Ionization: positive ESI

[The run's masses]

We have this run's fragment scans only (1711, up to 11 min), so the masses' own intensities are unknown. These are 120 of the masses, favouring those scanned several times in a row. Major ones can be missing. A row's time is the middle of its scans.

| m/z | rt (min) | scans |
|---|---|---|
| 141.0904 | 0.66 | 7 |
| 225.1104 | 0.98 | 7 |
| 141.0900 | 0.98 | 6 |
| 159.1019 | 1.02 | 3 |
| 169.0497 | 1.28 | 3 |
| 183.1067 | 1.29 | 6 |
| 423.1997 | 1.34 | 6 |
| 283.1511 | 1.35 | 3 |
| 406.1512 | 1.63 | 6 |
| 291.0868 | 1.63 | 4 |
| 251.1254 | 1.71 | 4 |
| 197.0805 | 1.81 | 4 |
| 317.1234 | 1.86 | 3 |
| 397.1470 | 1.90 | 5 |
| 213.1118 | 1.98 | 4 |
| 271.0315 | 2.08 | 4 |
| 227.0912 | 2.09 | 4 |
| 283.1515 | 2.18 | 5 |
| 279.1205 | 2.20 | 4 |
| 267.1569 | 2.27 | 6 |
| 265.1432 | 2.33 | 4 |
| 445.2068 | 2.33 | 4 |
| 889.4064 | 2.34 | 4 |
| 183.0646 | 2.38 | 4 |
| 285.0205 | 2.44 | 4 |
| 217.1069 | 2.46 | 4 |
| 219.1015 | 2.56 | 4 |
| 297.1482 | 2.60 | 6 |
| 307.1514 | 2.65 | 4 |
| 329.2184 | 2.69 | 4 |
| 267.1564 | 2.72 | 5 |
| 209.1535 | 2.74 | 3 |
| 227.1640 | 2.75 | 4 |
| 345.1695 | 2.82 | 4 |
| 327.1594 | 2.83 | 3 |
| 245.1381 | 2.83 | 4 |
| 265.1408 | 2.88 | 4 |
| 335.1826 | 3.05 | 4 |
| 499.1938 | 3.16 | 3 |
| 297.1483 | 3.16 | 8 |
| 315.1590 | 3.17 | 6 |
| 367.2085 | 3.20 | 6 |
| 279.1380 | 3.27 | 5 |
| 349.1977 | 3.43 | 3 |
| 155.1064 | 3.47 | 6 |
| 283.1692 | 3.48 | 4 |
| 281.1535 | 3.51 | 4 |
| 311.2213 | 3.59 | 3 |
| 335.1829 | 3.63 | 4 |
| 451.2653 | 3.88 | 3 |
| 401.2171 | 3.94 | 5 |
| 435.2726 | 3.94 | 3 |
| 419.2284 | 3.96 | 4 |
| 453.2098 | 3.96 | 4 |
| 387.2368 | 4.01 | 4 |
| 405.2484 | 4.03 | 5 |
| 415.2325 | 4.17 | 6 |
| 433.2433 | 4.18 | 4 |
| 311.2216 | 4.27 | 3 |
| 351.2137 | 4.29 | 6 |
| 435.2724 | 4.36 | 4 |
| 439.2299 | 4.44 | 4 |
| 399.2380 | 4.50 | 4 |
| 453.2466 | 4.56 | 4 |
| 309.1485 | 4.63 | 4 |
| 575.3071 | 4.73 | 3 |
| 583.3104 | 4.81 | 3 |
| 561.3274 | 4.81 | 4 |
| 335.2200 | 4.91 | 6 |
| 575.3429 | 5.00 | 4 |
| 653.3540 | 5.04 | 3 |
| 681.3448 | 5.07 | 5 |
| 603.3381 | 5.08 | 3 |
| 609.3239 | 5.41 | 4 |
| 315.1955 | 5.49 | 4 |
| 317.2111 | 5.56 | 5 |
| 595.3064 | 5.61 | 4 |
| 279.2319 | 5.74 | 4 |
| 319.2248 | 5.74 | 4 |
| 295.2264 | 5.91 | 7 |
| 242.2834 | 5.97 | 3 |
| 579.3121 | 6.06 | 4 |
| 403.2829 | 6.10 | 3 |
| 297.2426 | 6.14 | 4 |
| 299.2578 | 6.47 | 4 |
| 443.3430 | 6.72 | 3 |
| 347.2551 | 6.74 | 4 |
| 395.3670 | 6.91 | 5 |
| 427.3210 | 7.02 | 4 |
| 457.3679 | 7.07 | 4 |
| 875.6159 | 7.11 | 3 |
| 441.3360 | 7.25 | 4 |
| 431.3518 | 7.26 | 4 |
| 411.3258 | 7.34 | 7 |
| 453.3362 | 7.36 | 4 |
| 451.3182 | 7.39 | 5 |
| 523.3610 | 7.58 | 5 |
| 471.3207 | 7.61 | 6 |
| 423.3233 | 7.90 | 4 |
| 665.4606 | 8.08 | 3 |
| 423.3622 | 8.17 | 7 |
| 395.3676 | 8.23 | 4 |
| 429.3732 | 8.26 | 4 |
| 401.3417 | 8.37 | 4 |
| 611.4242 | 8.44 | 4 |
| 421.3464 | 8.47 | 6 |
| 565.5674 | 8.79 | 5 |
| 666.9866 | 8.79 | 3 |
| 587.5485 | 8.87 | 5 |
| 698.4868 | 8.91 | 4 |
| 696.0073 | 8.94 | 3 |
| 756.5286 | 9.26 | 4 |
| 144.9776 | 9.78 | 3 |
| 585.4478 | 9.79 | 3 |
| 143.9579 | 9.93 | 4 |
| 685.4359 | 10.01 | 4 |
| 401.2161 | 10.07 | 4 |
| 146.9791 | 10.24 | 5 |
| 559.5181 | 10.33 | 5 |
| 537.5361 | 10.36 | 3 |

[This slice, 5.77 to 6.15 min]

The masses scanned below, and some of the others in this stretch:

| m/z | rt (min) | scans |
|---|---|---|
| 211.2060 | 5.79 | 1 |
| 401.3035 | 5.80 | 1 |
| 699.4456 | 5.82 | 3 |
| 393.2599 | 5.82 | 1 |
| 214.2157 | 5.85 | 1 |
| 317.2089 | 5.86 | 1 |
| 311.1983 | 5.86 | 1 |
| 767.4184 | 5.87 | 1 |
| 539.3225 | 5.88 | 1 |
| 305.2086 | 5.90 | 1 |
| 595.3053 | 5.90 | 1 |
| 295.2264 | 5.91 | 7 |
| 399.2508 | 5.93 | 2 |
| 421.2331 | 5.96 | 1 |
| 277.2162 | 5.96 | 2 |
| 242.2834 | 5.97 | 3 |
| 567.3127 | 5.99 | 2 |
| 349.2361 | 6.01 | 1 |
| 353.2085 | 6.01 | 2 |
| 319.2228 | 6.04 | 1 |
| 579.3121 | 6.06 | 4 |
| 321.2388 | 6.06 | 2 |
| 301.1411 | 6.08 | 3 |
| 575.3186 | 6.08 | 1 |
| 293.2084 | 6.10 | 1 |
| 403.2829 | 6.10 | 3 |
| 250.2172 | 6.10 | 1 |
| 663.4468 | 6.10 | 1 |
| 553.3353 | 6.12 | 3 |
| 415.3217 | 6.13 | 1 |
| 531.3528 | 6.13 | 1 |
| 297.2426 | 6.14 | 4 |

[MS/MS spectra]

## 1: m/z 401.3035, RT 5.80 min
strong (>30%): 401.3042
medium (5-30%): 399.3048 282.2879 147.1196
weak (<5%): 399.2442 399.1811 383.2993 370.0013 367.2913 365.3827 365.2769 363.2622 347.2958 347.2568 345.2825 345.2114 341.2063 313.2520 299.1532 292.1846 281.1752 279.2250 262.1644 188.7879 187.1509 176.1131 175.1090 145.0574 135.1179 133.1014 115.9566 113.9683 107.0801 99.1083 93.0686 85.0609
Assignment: Ion formula probably C26H41O3+. A better scan would help confirm this.

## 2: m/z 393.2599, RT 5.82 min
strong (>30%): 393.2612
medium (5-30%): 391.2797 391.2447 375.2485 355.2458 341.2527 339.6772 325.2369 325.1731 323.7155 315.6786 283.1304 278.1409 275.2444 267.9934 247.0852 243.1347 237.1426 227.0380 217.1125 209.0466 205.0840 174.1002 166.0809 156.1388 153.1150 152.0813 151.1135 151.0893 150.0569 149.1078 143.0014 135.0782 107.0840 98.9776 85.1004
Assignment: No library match. Formula: undetermined. Mass differences fit H2O to 375.2485. Small ions: 152.0813 C7H10N3O+, 85.1004 C6H13+.

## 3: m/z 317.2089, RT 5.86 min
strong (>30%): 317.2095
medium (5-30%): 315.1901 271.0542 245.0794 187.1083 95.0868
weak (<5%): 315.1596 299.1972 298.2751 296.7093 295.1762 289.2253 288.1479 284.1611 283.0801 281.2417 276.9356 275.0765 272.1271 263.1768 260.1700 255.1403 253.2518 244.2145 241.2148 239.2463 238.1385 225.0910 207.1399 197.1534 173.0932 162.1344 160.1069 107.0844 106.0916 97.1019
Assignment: Ion formula probably C18H30NaO3+. A better scan would help confirm this.

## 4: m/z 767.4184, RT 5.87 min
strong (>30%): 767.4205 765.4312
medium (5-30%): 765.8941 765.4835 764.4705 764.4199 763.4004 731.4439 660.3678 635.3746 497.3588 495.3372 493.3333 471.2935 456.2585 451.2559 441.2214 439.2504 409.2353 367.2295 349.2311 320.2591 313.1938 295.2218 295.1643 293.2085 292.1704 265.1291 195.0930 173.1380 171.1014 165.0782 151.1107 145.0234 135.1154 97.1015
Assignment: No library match. Formula: undetermined. Mass differences fit C5H8O4 to 635.3746. Small ions: 171.1014 C9H15O3+, 97.1015 C7H13+.

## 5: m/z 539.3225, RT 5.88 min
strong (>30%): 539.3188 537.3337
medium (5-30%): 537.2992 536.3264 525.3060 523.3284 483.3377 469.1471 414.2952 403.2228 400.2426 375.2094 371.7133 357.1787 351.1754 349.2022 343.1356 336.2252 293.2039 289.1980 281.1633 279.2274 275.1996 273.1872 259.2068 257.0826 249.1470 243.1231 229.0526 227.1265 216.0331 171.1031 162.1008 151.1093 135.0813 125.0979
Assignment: Ion formula probably C26H49N2NaO6P+. Another ion of the same compound would help confirm this.

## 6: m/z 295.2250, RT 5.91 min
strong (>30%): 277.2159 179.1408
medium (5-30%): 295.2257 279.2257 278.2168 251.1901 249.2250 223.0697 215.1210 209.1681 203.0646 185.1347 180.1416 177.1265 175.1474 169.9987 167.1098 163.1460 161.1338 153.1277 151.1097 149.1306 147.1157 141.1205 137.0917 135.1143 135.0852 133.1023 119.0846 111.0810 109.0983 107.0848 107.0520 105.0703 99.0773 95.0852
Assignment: Ion formula C18H31O3+; adduct and structure open. A better scan would help confirm this.

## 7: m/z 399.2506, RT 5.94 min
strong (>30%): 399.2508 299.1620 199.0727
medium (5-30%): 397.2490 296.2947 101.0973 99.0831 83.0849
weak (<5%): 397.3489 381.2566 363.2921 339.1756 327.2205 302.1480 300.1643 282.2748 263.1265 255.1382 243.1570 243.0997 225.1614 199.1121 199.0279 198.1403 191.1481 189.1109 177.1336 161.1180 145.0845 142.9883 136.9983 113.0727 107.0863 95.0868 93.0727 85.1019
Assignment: [M+H]+ of C18H39O7P, probably Tri(butoxyethyl)phosphate, CCCCOCCOP(=O)(OCCOCCCC)OCCOCCCC. Estimated probability 0.89.
Chance of each structure for C18H39O7P [M+H]+: Tri(butoxyethyl)phosphate, CCCCOCCOP(=O)(OCCOCCCC)OCCOCCCC: 0.89 | something else: 0.11
Peak assignments: 299.1620: C12H28O6P+ | 199.0727: C6H16O5P+ | 83.0849: C6H11+

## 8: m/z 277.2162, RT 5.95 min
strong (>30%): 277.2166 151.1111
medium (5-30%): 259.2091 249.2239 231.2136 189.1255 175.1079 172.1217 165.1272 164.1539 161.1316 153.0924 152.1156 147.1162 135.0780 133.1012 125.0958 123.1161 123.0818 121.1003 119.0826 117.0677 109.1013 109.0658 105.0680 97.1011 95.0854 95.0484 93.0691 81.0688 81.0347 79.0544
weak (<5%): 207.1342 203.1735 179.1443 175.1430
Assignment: Ion formula C18H29O2+; adduct and structure open. Estimated probability 1.00.
Peak assignments: 277.2166: C18H29O2+ precursor | 165.1272: C11H17O+ | 161.1316: C12H17+ | 151.1111: C10H15O+ | 147.1162: C11H15+ | 133.1012: C10H13+ | 125.0958: C8H13O+ | 123.1161: C9H15+ | 121.1003: C9H13+ | 109.1013: C8H13+ | 97.1011: C7H13+ | 95.0854: C7H11+ | 95.0484: C6H7O+ | 93.0691: C7H9+ | 81.0688: C6H9+ | 79.0544: C6H7+

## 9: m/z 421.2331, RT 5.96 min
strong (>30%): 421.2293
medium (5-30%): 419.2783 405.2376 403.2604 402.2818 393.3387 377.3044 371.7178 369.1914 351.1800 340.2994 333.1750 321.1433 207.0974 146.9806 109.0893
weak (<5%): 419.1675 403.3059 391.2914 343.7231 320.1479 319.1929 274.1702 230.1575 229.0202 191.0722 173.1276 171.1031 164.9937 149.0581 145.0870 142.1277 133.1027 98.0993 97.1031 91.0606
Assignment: Comes out with scan 7, and together they fit one molecule, C18H39O7P, as [M+H]+ there and [M+Na]+ here. The ion is then C18H39NaO7P+.

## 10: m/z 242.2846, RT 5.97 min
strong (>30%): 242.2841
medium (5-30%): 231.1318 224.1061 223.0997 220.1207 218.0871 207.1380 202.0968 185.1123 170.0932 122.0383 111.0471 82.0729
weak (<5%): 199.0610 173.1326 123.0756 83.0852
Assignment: Ion formula probably C16H36N+.

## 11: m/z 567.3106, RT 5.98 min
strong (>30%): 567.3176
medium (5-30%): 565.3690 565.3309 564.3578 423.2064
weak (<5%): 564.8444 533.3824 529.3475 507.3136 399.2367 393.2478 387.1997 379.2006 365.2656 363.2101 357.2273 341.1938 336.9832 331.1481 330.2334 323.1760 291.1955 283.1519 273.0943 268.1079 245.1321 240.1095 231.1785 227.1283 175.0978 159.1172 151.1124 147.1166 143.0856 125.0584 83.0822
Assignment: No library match. Formula: undetermined. Small ions: 159.1172 C12H15+, 147.1166 C11H15+, 143.0856 C11H11+.

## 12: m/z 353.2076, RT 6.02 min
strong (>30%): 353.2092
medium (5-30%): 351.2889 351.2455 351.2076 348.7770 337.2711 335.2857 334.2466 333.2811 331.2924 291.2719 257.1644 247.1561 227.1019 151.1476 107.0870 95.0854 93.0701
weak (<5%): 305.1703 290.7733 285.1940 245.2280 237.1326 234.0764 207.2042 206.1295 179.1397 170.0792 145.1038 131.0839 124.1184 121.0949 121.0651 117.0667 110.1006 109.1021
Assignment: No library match. Formula: undetermined. Small ions: 151.1476 C11H19+, 121.0651 C8H9O+, 95.0854 C7H11+, 93.0701 C7H9+.

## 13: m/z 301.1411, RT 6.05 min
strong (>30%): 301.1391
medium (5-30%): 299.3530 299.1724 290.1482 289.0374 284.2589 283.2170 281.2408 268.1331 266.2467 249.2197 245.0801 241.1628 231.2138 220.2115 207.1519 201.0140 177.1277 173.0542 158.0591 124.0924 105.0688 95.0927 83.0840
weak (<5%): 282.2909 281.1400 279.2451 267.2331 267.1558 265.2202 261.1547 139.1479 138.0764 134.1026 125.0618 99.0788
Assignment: Ion formula probably C16H22NaO4+.

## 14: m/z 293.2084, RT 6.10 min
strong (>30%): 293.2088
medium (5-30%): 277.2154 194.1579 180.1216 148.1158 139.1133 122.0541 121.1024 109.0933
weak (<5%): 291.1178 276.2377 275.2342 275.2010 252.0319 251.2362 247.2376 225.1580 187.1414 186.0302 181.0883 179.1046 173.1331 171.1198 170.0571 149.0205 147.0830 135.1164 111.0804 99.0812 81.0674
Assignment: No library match. Formula: undetermined. Small ions: 111.0804 C7H11O+.

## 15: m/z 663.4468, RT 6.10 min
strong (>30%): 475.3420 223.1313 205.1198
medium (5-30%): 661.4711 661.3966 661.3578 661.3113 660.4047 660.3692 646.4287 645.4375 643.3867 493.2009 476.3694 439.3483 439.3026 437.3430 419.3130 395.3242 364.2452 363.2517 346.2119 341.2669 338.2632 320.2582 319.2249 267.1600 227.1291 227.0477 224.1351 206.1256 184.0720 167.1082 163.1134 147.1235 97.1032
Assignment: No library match. Formula: undetermined. Mass differences fit H2O to 645.4375. Small ions: 147.1235 C5H15N4O+.

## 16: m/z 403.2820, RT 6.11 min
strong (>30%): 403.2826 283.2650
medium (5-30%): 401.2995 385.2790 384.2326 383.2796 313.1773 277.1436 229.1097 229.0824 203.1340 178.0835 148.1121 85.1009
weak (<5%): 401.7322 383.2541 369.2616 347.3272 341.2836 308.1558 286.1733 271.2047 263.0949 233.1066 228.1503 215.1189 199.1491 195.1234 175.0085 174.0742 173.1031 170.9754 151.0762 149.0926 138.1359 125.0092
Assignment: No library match. Formula: undetermined. Small ions: 148.1121 C10H14N+, 85.1009 C6H13+.

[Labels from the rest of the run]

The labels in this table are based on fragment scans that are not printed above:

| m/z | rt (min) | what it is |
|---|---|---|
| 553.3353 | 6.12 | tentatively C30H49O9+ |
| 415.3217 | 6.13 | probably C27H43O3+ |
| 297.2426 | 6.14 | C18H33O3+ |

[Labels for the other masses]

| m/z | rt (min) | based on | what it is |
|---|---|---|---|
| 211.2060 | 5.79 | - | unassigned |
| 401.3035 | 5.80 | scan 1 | tentatively C26H41O3+ |
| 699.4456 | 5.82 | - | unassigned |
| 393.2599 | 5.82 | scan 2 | unassigned |
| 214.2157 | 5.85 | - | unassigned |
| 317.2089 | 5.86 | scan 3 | tentatively C18H30NaO3+ |
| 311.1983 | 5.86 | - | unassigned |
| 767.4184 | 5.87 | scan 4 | unassigned |
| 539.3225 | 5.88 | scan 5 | tentatively C26H49N2NaO6P+ |
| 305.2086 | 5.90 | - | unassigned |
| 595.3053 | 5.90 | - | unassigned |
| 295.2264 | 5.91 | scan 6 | probably C18H31O3+ |
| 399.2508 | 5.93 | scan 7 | likely Tri(butoxyethyl)phosphate, C18H39O7P [M+H]+, usually a lab contaminant |
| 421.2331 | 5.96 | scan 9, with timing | probably [M+Na]+ of the molecule that gives 399.2508 (likely Tri(butoxyethyl)phosphate), usually a lab contaminant |
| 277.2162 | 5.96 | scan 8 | C18H29O2+ |
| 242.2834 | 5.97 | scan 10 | tentatively C16H36N+ |
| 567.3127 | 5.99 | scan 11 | unassigned |
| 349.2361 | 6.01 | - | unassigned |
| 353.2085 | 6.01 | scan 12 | unassigned |
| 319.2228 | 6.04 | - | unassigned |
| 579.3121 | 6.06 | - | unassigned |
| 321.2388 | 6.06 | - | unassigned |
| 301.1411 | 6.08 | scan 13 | tentatively C16H22NaO4+ |
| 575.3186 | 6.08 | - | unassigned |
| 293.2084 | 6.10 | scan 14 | unassigned |
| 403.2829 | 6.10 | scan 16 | unassigned |
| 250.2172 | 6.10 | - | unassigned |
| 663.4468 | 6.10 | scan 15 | unassigned |
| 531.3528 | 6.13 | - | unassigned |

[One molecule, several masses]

- At 5.93 min, 2 masses probably come from one molecule, likely Tri(butoxyethyl)phosphate (C18H39O7P), usually a lab contaminant: 399.2508 [M+H]+ and 421.2331 [M+Na]+.